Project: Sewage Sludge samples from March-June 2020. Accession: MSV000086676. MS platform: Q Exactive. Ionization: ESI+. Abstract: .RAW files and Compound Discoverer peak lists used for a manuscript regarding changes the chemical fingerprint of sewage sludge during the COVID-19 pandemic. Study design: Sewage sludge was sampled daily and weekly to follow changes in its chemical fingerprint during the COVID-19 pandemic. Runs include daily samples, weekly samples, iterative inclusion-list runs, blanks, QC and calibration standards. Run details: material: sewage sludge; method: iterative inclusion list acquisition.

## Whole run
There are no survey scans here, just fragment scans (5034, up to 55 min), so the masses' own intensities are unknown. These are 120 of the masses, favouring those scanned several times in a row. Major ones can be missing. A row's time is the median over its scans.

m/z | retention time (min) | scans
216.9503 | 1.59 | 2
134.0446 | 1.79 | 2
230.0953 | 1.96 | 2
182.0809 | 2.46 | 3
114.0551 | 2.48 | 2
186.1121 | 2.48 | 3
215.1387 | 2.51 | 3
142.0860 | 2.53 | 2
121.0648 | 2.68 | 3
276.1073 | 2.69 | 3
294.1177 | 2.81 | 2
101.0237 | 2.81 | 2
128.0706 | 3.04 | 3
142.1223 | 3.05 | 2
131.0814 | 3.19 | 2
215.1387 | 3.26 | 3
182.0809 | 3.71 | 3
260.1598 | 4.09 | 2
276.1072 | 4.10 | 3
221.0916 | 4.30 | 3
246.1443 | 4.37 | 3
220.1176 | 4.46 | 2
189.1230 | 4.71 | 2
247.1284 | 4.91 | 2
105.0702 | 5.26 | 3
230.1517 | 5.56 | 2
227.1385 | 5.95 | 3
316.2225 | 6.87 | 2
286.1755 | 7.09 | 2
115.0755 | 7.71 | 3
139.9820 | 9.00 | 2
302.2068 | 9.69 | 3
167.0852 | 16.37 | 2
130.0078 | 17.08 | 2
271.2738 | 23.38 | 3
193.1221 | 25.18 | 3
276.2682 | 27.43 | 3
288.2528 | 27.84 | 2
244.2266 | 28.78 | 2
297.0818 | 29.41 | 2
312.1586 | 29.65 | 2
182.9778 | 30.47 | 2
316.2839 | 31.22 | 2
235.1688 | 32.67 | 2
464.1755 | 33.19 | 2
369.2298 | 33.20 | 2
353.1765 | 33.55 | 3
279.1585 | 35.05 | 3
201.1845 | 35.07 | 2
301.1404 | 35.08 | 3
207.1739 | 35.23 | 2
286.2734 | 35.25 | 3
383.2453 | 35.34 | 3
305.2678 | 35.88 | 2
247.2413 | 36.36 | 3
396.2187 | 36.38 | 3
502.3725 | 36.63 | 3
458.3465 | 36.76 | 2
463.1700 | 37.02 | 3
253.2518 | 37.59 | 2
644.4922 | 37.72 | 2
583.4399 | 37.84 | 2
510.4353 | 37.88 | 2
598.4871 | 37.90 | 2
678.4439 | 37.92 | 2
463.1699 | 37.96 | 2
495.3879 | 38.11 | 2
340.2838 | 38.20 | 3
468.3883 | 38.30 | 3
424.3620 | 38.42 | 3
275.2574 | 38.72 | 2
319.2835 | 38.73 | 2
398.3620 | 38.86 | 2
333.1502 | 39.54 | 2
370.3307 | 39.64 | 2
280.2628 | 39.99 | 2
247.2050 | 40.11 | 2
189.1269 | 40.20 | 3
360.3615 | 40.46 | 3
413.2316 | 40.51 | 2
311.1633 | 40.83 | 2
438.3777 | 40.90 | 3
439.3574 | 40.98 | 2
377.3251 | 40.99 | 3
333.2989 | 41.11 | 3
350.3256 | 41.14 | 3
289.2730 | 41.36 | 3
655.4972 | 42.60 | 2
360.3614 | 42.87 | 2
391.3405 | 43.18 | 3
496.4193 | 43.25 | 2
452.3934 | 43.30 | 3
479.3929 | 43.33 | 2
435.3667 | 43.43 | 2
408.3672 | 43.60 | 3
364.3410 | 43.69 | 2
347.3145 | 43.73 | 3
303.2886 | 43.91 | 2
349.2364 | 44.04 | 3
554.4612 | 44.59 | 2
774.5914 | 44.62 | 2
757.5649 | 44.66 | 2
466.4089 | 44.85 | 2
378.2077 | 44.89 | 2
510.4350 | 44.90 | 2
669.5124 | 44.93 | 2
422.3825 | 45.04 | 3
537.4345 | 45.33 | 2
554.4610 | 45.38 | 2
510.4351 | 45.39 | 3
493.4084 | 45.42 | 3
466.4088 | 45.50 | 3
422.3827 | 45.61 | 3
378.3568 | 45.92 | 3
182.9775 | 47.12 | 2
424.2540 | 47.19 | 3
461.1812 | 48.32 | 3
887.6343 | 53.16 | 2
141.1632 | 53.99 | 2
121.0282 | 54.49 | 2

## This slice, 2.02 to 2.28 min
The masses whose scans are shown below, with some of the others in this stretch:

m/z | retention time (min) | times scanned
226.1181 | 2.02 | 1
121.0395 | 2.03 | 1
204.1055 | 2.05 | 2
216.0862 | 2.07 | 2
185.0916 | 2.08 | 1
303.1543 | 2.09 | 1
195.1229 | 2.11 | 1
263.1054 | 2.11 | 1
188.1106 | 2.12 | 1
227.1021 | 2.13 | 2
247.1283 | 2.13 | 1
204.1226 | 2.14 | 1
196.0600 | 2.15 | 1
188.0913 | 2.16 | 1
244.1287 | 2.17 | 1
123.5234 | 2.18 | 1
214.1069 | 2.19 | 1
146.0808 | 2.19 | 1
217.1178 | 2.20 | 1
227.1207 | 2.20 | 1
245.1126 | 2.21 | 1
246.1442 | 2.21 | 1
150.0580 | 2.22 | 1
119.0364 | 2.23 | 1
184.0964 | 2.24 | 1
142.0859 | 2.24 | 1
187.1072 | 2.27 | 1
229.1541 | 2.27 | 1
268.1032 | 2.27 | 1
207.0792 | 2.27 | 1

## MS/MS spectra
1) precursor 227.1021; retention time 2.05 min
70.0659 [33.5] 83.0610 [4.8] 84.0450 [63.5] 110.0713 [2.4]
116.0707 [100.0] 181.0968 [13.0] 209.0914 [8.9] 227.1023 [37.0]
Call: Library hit: PyroGlu-Pro; C10H14N2O4; [M+H]+; O=C1CCC(C(=O)N2CCCC2C(=O)O)N1. No standard was run, so an isomer is possible. Belongs to Organic acids and derivatives / Carboxylic acids and derivatives.
Annotated peaks: m/z 70.0659 C4H8N+ pyrrolinium (proline/pyrrolidine immonium); m/z 84.0450 C4H6NO+; m/z 116.0707 C5H10NO2+; m/z 181.0968 C9H13N2O2+ (loss of CH2O2); m/z 227.1023 C10H15N2O4+ (precursor)

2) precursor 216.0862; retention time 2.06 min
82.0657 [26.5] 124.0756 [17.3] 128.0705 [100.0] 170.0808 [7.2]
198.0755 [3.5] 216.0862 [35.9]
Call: The ion is C9H14NO5+. Confidence 1.00. Class: Carboxylic acids and derivatives.
Annotated peaks: m/z 82.0657 C5H8N+; m/z 124.0756 C7H10NO+ (loss of C2H4O4); m/z 128.0705 C6H10NO2+ (loss of C3H4O3); m/z 170.0808 C8H12NO3+ (loss of CH2O2); m/z 216.0862 C9H14NO5+ (precursor)

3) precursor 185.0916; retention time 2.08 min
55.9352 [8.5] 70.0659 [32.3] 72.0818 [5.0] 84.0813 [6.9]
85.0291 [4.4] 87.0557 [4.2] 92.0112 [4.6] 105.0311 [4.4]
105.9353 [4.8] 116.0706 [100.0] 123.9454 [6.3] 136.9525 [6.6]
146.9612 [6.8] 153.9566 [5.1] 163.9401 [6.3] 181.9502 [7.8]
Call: Likely formula C8H12N2O3 ([M+H]+, ion C8H13N2O3+). Confidence 0.89.
Annotated peaks: m/z 70.0659 C4H8N+; m/z 72.0818 C4H10N+; m/z 84.0813 C5H10N+; m/z 85.0291 C4H5O2+; m/z 87.0557 C3H7N2O+ (loss of C5H6O2); m/z 116.0706 C5H10NO2+ (loss of C3H3NO)

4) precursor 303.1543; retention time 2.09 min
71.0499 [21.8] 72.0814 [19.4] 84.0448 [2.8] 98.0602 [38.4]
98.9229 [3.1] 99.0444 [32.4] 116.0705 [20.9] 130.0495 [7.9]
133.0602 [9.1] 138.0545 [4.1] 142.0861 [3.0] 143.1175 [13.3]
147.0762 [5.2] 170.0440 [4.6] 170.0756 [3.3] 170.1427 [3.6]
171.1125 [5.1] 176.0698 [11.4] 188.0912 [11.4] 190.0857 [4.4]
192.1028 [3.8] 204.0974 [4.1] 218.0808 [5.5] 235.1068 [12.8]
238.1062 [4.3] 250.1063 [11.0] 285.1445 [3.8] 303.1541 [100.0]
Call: The ion is C13H23N2O6+. Confidence 0.96.
Ranked candidates for C13H22N2O6 [M+H]+: Mycosporine glutaminol, COC1=C(NC(CO)CCC(N)=O)CC(O)(CO)CC1=O, p=0.18; something else, p=0.82
Annotated peaks: m/z 71.0499 C4H7O+; m/z 72.0814 C4H10N+; m/z 84.0448 C4H6NO+; m/z 98.0602 C5H8NO+; m/z 99.0444 C5H7O2+; m/z 116.0705 C5H10NO2+; m/z 130.0495 C5H8NO3+; m/z 133.0602 C4H9N2O3+; m/z 138.0545 C7H8NO2+; m/z 142.0861 C7H12NO2+; m/z 143.1175 C7H15N2O+; m/z 147.0762 C5H11N2O3+; m/z 171.1125 C8H15N2O2+; m/z 188.0912 C8H14NO4+; m/z 190.0857 C11H12NO2+; m/z 192.1028 C11H14NO2+; m/z 218.0808 C12H12NO3+; m/z 285.1445 C13H21N2O5+ (loss of H2O); m/z 303.1541 C13H23N2O6+ (precursor)

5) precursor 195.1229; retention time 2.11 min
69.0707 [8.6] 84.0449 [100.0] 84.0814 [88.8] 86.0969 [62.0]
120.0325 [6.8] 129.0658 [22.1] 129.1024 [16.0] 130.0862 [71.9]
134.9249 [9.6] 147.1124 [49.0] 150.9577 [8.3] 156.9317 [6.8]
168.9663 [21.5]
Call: By mass alone: 130.0862 C6H12NO2+, 129.1024 C6H13N2O+, 86.0969 C5H12N+, 84.0814 C5H10N+, 84.0449 C4H6NO+. Possible markers: 86.0969 (leucine or isoleucine immonium), 84.0814 (lysine or pipecolate immonium), 84.0449 (glutamate or glutamine fragment).

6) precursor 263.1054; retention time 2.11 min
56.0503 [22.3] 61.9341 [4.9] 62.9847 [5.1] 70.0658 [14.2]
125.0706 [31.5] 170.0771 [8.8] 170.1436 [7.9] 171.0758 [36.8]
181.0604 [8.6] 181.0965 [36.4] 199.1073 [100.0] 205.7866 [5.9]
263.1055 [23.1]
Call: Likely formula C10H18N2O4S ([M+H]+, ion C10H19N2O4S+). Confidence 0.95. Class: Carboxylic acids and derivatives.
Ranked candidates for C10H18N2O4S [M+H]+: CS(=O)CCC(N)C(=O)N1CCCC1C(=O)O (in silico), p=0.15; something else, p=0.85
Annotated peaks: m/z 56.0503 C3H6N+; m/z 70.0658 C4H8N+; m/z 125.0706 C6H9N2O+; m/z 171.0758 C7H11N2O3+ (loss of C3H8OS); m/z 181.0604 C8H9N2O3+; m/z 199.1073 C9H15N2O3+ (loss of CH4OS); m/z 263.1055 C10H19N2O4S+ (precursor)

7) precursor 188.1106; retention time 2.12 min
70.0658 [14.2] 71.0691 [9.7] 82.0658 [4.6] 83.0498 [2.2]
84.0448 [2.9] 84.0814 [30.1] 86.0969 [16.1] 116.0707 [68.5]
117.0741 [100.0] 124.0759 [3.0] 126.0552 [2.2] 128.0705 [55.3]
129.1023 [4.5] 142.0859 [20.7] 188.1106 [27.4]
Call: Likely formula C8H14N2O3 ([M+H]+, ion C8H15N2O3+). Confidence 0.84. Class: Carboxylic acids and derivatives. The selected precursor is its M+1 isotope peak.

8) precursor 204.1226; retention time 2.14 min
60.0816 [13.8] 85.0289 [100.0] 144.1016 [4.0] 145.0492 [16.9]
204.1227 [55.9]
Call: The ion is C9H18NO4+. Confidence 1.00. Class: Carboxylic acids and derivatives.
Annotated peaks: m/z 60.0816 C3H10N+; m/z 85.0289 C4H5O2+; m/z 145.0492 C6H9O4+ (loss of C3H9N); m/z 204.1227 C9H18NO4+ (precursor)

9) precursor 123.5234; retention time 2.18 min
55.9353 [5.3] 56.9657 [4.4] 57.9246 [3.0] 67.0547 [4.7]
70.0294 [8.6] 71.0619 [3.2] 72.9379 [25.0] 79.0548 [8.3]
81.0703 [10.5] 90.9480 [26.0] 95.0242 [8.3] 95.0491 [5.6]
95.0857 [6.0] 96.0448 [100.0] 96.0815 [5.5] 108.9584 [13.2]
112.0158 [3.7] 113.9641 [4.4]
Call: No confident match or formula.

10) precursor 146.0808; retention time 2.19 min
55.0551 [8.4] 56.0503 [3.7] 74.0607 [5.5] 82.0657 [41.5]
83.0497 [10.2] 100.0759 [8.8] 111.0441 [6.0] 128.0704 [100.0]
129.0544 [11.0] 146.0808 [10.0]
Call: Likely formula C6H11NO3 ([M+H]+, ion C6H12NO3+). Confidence 0.84.
Ranked candidates for C6H11NO3 [M+H]+: 5-oxo-norleucine, CC(=O)CCC(N)C(=O)O, p=0.10; Allysine, NC(CCCC=O)C(=O)O, p=0.05; something else, p=0.85
Annotated peaks: m/z 55.0551 C4H7+ (loss of C2H5NO3); m/z 74.0607 C3H8NO+ (loss of C3H4O2); m/z 82.0657 C5H8N+ (loss of CH2O2 + H2O); m/z 83.0497 C5H7O+ (loss of CH5NO2); m/z 100.0759 C5H10NO+ (loss of CH2O2); m/z 111.0441 C6H7O2+ (loss of H2O + NH3); m/z 128.0704 C6H10NO2+ (loss of H2O); m/z 129.0544 C6H9O3+ (loss of NH3); m/z 146.0808 C6H12NO3+ (precursor)

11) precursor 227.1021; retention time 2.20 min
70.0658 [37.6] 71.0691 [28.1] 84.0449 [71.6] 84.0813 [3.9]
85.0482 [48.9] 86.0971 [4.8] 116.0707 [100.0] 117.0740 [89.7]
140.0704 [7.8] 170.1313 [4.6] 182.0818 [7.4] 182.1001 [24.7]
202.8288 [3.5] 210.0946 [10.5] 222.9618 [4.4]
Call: Likely formula C10H14N2O4 ([M+H]+, ion C10H15N2O4+). Confidence 0.90. Class: Carboxylic acids and derivatives.
Annotated peaks: m/z 70.0658 C4H8N+; m/z 84.0449 C4H6NO+; m/z 86.0971 C5H12N+; m/z 116.0707 C5H10NO2+; m/z 140.0704 C7H10NO2+ (loss of C3H5NO2); m/z 182.0818 C9H12NO3+ (loss of CH3NO)

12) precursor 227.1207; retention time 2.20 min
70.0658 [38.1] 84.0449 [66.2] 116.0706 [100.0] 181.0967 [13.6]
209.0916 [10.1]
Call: By mass alone: 84.0449 C4H6NO+. Possible markers: 84.0449 (glutamate or glutamine fragment).

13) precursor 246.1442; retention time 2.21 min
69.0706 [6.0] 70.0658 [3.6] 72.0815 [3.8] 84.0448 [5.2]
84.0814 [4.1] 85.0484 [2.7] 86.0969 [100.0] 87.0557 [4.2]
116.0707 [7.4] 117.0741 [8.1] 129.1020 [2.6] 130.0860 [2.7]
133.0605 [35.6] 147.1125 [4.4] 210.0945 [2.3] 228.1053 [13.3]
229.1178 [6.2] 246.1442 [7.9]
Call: Likely formula C10H19N3O4 ([M+H]+, ion C10H20N3O4+). Confidence 0.99. Class: Carboxylic acids and derivatives.
Ranked candidates for C10H19N3O4 [M+H]+: Ile-Asn, CCC(C)C(N)C(=O)NC(CC(N)=O)C(=O)O, p=0.21; something else, p=0.79
Annotated peaks: m/z 69.0706 C5H9+; m/z 84.0448 C4H6NO+; m/z 84.0814 C5H10N+; m/z 86.0969 C5H12N+; m/z 87.0557 C3H7N2O+; m/z 116.0707 C5H10NO2+; m/z 133.0605 C4H9N2O3+; m/z 147.1125 C6H15N2O2+ (loss of C4H5NO2); m/z 229.1178 C10H17N2O4+ (loss of NH3); m/z 246.1442 C10H20N3O4+ (precursor)

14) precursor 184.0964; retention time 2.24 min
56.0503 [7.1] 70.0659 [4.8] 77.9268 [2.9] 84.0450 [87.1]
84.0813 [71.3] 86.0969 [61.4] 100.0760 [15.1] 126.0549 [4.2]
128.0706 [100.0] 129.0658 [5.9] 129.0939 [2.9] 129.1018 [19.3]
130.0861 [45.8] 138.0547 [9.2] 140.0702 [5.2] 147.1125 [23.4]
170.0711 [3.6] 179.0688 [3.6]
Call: The ion is C9H14NO3+. Confidence 0.98.
Annotated peaks: m/z 56.0503 C3H6N+; m/z 70.0659 C4H8N+; m/z 84.0450 C4H6NO+; m/z 84.0813 C5H10N+; m/z 86.0969 C5H12N+ (loss of C4H2O3); m/z 100.0760 C5H10NO+ (loss of C4H4O2); m/z 126.0549 C6H8NO2+ (loss of C3H6O); m/z 128.0706 C6H10NO2+ (loss of C3H4O); m/z 130.0861 C6H12NO2+ (loss of C3H2O); m/z 138.0547 C7H8NO2+ (loss of C2H6O); m/z 140.0702 C7H10NO2+ (loss of C2H4O)

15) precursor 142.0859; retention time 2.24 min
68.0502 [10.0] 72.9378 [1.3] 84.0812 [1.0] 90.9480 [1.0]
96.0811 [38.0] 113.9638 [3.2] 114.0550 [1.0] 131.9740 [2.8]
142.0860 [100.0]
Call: The ion is C7H12NO2+. Confidence 1.00. Class: Carboxylic acids and derivatives. May be an in-source fragment.
Annotated peaks: m/z 68.0502 C4H6N+ (loss of C3H6O2); m/z 96.0811 C6H10N+ (loss of CH2O2); m/z 142.0860 C7H12NO2+ (precursor)

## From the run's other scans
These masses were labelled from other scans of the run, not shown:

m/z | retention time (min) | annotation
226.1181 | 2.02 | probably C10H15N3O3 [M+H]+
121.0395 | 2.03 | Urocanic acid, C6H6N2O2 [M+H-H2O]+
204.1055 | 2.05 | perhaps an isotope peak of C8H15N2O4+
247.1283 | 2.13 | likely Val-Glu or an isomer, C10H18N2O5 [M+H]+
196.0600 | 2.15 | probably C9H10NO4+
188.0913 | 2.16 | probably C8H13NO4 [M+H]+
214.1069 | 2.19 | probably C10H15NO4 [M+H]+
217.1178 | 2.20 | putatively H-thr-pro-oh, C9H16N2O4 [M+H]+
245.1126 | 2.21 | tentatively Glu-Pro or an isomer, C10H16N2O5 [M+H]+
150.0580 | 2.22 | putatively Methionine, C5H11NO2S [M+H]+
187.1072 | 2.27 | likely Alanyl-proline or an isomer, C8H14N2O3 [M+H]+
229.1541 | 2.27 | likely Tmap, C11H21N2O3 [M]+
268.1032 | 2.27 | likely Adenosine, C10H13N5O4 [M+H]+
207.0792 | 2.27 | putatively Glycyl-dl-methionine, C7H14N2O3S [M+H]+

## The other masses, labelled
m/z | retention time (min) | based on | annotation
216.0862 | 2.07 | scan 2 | C9H14NO5+
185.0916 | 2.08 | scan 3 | probably C8H12N2O3 [M+H]+
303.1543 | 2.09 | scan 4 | C13H23N2O6+
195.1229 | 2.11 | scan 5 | not assigned
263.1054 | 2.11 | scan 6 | probably C10H18N2O4S [M+H]+
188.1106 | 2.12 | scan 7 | perhaps an isotope peak of C8H15N2O3+
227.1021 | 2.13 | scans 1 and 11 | putatively PyroGlu-Pro, C10H14N2O4 [M+H]+
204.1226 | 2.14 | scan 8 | C9H18NO4+
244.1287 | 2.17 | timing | probably [M+NH4]+ of the molecule that gives 227.1021 (putatively PyroGlu-Pro)
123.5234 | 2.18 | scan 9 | not assigned
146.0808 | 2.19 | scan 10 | probably C6H11NO3 [M+H]+
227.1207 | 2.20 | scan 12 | not assigned
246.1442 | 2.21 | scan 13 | probably C10H19N3O4 [M+H]+
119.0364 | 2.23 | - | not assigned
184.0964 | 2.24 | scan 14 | C9H14NO3+
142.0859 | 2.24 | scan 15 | C7H12NO2+

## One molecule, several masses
- At 2.13 min, 2 masses probably come from one molecule, putatively PyroGlu-Pro (C10H14N2O4): 227.1021 [M+H]+ and 244.1287 [M+NH4]+.